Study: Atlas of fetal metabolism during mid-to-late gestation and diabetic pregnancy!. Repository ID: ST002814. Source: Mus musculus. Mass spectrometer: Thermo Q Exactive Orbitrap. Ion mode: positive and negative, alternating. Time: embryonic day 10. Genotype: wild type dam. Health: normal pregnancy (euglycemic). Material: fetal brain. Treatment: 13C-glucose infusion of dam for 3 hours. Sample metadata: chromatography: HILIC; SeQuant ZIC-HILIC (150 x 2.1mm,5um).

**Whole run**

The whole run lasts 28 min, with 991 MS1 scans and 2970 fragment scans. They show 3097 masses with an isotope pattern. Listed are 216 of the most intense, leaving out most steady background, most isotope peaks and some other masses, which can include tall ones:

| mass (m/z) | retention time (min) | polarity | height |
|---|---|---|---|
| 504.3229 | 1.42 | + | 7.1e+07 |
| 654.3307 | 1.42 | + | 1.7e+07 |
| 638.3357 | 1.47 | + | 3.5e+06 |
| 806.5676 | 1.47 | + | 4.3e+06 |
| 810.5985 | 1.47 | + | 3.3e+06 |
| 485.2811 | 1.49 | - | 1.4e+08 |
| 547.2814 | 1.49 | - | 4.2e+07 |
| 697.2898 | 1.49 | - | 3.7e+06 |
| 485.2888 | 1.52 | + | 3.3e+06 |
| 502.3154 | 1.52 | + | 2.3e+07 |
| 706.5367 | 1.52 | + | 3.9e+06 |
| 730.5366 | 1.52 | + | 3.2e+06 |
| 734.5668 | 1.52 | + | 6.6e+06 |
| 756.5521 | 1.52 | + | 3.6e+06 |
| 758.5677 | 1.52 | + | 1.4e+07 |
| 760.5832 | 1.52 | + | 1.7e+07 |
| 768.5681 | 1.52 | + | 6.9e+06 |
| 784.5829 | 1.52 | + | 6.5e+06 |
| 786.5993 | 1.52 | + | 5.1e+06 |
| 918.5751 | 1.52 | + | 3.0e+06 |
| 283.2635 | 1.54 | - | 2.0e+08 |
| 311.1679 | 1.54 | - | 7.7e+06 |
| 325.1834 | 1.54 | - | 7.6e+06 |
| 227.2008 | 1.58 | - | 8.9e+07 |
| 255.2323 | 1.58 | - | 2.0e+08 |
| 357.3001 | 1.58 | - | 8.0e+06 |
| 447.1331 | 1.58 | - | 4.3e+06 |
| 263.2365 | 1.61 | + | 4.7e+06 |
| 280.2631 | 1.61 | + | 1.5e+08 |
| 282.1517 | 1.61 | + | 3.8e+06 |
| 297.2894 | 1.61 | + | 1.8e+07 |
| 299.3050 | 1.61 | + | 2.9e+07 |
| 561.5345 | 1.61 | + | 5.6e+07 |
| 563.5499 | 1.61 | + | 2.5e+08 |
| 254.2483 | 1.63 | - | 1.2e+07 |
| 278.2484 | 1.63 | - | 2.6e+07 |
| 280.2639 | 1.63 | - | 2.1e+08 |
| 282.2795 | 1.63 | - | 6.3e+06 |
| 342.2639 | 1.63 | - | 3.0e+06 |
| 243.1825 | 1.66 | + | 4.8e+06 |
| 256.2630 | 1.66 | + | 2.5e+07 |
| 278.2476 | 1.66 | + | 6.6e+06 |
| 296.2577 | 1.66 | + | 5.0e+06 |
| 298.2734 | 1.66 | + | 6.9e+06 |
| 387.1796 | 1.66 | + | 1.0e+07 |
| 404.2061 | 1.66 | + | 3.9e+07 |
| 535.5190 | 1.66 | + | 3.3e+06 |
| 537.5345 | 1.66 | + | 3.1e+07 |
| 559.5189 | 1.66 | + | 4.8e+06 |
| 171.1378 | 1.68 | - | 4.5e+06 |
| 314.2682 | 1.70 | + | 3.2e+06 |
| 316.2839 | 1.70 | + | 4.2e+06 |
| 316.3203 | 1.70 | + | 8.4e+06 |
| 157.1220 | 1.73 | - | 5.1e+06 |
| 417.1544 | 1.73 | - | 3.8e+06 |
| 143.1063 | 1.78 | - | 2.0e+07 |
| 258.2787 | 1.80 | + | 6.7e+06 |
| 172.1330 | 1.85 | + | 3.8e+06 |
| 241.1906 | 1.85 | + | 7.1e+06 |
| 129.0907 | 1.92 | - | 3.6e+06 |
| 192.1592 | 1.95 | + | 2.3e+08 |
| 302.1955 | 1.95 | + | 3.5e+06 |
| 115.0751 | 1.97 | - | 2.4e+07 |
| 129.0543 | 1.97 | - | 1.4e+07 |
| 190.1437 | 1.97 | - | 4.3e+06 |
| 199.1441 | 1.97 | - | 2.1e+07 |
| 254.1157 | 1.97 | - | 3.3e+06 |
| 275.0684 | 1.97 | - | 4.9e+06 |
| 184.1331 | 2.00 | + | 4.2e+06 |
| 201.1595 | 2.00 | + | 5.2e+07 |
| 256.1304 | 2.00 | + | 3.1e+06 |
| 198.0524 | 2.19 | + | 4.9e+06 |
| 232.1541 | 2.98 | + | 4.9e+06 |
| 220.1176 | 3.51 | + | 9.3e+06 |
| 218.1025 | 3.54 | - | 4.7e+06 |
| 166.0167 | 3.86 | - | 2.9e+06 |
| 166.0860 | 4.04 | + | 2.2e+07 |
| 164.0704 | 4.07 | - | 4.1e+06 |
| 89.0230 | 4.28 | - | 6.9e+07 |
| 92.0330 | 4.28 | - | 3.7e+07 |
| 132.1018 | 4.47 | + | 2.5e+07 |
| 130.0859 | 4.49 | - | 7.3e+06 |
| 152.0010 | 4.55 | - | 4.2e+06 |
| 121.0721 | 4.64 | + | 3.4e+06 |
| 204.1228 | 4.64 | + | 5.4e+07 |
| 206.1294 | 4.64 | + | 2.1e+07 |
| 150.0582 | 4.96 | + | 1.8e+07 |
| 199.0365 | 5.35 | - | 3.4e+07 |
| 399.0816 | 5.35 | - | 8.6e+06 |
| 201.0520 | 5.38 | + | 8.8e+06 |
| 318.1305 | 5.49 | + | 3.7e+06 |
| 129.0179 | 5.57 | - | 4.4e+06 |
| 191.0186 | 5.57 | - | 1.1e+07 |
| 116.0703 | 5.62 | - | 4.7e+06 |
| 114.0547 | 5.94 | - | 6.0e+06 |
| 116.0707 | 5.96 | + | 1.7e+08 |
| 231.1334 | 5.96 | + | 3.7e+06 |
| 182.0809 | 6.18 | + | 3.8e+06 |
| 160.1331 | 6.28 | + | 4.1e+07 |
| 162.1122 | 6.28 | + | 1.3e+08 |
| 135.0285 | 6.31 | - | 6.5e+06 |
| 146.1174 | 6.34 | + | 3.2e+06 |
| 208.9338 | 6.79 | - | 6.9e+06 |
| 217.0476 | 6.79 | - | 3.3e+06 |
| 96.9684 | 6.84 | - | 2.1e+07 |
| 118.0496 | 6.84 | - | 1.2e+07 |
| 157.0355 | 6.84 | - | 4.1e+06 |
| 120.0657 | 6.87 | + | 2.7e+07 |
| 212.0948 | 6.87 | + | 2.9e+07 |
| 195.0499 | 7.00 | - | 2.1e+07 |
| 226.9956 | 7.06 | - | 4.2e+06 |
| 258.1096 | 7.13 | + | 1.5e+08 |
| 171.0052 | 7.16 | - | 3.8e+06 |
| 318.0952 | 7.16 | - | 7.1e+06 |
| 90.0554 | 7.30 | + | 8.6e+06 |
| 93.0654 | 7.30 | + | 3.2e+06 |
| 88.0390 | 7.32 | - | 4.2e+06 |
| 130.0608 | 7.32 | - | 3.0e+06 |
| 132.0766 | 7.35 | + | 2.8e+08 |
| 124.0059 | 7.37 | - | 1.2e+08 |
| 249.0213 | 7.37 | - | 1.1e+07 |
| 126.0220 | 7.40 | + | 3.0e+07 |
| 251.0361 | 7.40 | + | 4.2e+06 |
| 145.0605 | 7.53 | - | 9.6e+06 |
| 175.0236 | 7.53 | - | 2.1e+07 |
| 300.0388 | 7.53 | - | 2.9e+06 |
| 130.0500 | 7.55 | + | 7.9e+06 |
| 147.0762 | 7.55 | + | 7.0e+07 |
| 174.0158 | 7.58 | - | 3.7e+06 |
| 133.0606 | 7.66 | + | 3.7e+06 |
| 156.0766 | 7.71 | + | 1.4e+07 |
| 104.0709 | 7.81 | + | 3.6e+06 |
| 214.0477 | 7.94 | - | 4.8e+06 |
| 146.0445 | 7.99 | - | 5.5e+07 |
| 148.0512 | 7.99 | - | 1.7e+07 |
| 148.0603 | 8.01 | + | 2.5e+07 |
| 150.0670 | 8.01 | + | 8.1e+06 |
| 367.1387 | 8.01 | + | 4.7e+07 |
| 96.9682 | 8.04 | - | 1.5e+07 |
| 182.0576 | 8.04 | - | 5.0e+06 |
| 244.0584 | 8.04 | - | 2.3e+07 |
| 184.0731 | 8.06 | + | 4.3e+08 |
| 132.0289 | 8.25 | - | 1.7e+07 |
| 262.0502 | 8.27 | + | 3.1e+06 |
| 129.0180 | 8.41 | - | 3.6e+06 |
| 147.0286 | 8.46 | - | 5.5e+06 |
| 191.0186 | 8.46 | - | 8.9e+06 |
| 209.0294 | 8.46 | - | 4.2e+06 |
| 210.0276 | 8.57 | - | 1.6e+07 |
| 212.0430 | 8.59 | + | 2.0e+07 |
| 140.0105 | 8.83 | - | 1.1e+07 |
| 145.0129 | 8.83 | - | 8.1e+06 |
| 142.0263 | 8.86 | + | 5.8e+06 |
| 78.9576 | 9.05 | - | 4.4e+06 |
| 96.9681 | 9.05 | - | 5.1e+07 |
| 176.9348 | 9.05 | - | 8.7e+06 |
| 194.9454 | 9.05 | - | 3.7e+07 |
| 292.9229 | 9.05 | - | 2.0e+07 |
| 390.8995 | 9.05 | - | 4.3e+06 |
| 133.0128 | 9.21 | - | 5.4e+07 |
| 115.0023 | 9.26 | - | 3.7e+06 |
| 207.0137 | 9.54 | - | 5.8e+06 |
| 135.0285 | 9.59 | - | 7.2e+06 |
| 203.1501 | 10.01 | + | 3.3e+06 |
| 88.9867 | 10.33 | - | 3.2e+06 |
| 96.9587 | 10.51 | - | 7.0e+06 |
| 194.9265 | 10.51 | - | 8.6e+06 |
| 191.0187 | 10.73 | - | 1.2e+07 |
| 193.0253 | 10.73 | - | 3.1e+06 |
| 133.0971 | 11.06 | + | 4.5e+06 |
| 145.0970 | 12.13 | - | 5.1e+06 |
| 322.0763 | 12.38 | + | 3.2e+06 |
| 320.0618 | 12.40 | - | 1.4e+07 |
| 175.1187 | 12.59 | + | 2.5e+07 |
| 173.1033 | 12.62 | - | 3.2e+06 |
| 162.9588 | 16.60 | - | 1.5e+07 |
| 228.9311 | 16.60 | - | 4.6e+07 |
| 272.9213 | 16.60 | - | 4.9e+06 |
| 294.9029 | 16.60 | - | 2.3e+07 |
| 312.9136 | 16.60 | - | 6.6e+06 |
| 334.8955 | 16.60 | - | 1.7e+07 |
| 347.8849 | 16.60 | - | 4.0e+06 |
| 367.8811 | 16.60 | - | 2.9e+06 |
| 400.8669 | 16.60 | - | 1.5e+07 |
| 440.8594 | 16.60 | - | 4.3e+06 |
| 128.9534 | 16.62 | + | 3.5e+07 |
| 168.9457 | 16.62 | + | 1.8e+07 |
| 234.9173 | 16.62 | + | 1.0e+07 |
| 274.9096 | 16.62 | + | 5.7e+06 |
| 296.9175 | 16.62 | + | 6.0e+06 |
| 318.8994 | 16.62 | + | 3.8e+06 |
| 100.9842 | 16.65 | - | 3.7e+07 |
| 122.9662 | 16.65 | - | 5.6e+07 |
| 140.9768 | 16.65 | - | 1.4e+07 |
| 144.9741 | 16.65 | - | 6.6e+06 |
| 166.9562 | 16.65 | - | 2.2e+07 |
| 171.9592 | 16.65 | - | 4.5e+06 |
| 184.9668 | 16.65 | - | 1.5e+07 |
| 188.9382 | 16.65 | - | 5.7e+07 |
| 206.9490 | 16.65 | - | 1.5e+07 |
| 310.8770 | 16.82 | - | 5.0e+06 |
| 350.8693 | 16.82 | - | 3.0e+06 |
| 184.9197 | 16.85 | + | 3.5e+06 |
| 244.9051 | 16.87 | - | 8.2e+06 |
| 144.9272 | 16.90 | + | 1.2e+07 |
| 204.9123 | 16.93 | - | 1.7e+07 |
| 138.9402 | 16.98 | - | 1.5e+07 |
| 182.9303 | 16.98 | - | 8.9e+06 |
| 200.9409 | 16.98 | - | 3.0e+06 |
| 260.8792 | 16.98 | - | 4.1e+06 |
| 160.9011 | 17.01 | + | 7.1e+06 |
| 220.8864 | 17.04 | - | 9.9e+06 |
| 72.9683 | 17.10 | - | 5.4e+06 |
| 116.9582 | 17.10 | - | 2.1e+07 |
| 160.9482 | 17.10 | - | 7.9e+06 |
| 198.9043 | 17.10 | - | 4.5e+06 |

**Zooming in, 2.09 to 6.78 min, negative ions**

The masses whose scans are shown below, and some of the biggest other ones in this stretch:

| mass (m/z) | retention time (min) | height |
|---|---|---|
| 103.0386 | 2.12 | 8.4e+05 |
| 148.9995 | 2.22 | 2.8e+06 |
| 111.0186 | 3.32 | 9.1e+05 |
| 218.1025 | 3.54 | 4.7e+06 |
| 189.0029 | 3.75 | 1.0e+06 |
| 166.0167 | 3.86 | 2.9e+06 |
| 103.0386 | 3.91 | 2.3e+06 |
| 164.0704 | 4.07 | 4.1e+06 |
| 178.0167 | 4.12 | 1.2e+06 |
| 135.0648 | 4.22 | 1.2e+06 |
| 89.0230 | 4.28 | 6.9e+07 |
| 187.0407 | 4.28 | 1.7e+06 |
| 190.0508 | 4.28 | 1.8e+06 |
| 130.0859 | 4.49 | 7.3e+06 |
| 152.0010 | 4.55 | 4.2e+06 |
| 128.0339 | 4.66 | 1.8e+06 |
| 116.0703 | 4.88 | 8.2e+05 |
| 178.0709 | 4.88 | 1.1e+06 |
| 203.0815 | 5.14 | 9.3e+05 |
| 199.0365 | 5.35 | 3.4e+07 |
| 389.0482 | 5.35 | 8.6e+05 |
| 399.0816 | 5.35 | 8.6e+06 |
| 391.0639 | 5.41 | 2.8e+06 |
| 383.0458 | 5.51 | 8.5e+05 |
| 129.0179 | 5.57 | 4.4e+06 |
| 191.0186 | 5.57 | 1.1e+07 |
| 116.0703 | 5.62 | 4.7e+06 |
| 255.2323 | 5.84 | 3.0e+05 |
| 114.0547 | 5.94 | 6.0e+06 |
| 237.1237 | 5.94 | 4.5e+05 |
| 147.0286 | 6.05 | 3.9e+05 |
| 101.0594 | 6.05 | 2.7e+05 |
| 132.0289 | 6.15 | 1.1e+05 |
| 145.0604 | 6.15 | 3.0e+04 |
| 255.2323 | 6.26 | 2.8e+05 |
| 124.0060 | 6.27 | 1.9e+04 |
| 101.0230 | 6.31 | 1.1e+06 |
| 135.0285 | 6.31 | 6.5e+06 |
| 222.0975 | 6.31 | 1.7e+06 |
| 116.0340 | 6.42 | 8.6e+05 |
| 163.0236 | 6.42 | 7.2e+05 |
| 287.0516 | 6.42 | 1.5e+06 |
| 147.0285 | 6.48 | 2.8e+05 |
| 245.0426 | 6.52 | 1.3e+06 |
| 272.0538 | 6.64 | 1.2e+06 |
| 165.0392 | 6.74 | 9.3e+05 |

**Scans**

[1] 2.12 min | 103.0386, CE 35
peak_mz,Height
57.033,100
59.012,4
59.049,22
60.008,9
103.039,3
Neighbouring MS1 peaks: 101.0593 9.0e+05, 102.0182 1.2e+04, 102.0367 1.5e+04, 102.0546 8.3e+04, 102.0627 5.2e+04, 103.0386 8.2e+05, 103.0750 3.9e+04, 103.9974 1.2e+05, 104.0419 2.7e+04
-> Neutral losses: CO2 to 59.049, CH2O2 to 57.033.

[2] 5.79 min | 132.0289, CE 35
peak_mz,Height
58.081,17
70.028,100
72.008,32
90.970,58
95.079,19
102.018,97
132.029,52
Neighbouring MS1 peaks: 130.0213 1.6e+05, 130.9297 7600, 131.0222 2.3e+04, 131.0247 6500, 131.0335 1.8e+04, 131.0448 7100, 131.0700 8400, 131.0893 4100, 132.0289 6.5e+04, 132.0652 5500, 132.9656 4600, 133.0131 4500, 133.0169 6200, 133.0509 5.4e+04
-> Neutral losses: CH2O to 102.018, C2H4O2 to 72.008.

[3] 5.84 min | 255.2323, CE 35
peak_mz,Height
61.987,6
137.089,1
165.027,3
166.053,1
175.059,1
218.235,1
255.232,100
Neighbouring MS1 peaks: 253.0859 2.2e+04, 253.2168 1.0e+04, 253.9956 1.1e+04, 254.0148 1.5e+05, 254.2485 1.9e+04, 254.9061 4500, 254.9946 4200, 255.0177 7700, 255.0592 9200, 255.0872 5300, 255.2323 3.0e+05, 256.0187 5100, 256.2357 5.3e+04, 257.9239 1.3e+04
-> Best ion formula, uncertain: C16H31O2-.

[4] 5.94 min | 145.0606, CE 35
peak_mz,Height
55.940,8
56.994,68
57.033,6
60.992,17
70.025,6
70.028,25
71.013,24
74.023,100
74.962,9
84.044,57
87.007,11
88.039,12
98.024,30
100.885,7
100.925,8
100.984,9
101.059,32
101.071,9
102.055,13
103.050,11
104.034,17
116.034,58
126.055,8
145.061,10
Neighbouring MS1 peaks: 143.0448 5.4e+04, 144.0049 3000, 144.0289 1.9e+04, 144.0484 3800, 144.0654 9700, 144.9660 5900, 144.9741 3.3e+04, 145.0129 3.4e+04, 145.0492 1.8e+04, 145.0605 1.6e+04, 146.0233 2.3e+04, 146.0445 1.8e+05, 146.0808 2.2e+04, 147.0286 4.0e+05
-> No annotation. The spectrum may be mixed.

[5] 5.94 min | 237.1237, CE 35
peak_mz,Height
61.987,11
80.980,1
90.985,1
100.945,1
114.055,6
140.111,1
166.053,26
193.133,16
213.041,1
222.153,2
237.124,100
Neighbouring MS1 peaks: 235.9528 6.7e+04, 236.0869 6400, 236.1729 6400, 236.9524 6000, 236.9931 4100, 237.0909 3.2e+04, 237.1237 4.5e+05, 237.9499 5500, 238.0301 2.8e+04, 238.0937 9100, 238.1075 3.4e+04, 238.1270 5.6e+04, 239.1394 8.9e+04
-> Best ion formula, uncertain: C12H17N2O3-. A better scan would help confirm this.

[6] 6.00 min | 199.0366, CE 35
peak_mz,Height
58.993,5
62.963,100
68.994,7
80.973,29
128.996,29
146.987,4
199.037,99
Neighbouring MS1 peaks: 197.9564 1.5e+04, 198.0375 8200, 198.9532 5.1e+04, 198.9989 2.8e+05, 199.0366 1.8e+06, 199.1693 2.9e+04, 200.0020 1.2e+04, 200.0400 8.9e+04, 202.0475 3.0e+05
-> Best ion formula, uncertain: C5H12O6P-.

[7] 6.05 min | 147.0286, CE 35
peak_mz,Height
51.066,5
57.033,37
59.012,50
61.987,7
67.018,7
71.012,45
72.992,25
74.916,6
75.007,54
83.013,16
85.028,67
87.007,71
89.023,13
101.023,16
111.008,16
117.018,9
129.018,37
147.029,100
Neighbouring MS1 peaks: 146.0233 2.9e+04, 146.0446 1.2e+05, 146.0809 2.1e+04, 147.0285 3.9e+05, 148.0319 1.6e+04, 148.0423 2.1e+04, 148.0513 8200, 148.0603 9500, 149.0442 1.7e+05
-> Neutral losses: H2O to 129.018, 2 H2O to 111.008, C2H4O2 to 87.007, CH2O2 + H2O to 83.013.

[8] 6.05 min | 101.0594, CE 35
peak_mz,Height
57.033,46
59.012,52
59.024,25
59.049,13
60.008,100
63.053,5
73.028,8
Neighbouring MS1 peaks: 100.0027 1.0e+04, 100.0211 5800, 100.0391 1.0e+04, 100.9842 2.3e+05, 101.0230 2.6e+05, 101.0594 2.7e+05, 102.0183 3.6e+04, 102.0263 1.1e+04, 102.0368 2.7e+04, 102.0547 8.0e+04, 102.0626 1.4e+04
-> Neutral losses: C3H6 to 59.012. The spectrum may be mixed.

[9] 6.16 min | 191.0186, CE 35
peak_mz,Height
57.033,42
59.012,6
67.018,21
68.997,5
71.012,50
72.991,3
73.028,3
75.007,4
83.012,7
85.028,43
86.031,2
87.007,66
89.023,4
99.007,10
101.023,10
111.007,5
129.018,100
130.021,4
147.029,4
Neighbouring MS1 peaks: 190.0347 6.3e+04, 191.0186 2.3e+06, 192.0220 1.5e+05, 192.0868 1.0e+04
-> Composition C6H7O7-; not identified further.

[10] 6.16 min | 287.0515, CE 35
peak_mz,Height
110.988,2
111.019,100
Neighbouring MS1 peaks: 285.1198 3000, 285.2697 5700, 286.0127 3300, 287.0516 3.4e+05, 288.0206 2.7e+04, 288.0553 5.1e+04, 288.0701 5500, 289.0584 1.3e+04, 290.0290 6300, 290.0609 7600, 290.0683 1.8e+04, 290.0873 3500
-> Best ion formula, uncertain: C10H11N2O8-.

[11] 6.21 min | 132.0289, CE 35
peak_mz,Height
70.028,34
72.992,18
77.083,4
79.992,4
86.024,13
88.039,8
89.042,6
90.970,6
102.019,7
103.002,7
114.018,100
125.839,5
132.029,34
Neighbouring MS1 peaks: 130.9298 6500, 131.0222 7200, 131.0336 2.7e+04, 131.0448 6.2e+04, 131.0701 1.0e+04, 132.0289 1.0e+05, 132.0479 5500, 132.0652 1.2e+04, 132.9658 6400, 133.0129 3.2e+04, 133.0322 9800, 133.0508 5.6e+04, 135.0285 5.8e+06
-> Neutral losses: H2O to 114.018, CH2O2 to 86.024.

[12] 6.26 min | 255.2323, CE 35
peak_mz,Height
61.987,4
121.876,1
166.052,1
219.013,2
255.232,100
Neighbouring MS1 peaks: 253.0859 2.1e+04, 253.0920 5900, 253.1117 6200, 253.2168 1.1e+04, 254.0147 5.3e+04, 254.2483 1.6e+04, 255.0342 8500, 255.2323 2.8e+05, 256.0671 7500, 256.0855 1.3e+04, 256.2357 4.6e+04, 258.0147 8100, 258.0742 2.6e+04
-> Best ion formula, uncertain: C16H31O2-.

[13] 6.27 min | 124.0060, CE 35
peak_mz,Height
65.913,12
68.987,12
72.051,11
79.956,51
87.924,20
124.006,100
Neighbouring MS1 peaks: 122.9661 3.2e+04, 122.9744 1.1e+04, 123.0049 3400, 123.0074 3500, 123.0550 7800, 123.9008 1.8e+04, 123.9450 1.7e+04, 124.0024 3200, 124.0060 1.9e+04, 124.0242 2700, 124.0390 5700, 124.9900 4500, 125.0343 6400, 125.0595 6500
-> Likely inorganic or metal-containing ion. The spectrum may be mixed.

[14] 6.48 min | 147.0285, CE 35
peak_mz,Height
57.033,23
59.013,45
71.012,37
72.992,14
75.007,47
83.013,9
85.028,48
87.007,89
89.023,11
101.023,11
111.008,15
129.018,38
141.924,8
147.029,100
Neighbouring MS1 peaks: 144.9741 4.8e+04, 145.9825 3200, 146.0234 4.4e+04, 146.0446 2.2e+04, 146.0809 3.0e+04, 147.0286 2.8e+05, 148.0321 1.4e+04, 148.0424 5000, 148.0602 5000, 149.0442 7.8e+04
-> Neutral losses: H2O to 129.018, 2 H2O to 111.008, CH2O2 to 101.023, C2H4O2 to 87.007.

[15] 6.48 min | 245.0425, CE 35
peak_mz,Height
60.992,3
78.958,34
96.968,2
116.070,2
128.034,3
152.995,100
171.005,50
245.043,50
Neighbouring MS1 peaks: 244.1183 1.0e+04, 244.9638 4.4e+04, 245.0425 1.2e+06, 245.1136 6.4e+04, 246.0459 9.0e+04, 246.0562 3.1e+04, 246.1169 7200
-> Best ion formula, uncertain: C6H14O8P-. This spectrum alone may not be enough to confirm it.

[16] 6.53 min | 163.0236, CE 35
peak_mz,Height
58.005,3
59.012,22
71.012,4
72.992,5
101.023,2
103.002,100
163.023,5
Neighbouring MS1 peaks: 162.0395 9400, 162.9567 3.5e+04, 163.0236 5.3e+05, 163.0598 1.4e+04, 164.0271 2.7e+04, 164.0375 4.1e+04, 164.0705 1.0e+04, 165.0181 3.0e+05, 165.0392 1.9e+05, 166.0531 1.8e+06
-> Composition C5H7O6-; not identified further.

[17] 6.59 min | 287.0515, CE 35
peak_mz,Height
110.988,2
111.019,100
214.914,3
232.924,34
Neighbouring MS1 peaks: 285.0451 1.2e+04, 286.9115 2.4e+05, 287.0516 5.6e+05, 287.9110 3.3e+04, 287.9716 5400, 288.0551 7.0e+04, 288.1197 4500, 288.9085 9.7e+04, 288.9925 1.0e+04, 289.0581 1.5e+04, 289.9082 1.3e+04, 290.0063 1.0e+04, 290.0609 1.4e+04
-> Best ion formula, uncertain: C10H11N2O8-. A better scan would help confirm this.

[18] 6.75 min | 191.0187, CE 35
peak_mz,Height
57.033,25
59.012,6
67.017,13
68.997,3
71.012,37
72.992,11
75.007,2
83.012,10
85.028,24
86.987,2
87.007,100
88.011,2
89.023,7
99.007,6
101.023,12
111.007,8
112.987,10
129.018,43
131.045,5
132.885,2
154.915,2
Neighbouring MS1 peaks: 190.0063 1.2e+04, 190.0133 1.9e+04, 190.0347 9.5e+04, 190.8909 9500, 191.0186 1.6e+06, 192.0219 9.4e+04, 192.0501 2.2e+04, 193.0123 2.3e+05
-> C6H7O7-; most likely C6H8O7 as [M-H]-. No structure assigned.

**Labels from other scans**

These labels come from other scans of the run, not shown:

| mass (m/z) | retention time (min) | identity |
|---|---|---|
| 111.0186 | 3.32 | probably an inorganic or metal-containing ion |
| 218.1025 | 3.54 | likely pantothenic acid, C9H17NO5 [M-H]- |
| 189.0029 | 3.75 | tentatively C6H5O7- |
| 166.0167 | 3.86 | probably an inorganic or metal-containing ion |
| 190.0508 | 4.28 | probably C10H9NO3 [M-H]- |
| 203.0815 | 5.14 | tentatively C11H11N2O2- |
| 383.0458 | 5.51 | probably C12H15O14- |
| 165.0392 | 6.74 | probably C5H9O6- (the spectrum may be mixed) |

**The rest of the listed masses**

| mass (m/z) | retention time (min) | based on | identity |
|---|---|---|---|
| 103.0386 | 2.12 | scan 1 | unknown |
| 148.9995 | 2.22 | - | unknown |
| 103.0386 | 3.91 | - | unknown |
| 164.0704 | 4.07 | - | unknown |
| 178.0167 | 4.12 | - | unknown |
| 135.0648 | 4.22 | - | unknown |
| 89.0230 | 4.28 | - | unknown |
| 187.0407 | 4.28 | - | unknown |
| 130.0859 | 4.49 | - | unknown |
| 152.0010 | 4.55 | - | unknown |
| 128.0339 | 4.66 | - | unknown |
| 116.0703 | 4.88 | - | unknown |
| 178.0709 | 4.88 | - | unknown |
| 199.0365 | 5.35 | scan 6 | tentatively C5H12O6P- |
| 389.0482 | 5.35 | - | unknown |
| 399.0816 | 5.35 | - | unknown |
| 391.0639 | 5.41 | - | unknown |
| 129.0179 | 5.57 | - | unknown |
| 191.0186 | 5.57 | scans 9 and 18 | probably C6H8O7 [M-H]- |
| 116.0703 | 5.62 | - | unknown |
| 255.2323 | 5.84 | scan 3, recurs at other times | tentatively C16H31O2- (perhaps background, or a peak's tail) |
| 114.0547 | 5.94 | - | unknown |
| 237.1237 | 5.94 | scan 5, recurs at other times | tentatively C12H17N2O3- (perhaps background, or a peak's tail) |
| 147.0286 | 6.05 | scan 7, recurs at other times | unknown (perhaps background, or a peak's tail) |
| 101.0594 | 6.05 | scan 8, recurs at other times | unknown (perhaps background, or a peak's tail) |
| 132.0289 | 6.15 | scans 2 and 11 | unknown |
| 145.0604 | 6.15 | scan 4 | unknown |
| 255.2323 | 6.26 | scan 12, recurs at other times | tentatively C16H31O2- (perhaps background, or a peak's tail) |
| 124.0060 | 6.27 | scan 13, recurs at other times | probably an inorganic or metal-containing ion (perhaps background, or a peak's tail) |
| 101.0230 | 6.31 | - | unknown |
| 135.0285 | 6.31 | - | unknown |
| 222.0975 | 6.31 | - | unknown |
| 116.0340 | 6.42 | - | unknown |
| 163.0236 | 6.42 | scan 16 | probably C5H7O6- |
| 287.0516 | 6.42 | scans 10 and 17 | tentatively C10H11N2O8- |
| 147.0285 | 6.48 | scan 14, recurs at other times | unknown (perhaps background, or a peak's tail) |
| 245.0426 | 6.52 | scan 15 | tentatively C6H14O8P- |
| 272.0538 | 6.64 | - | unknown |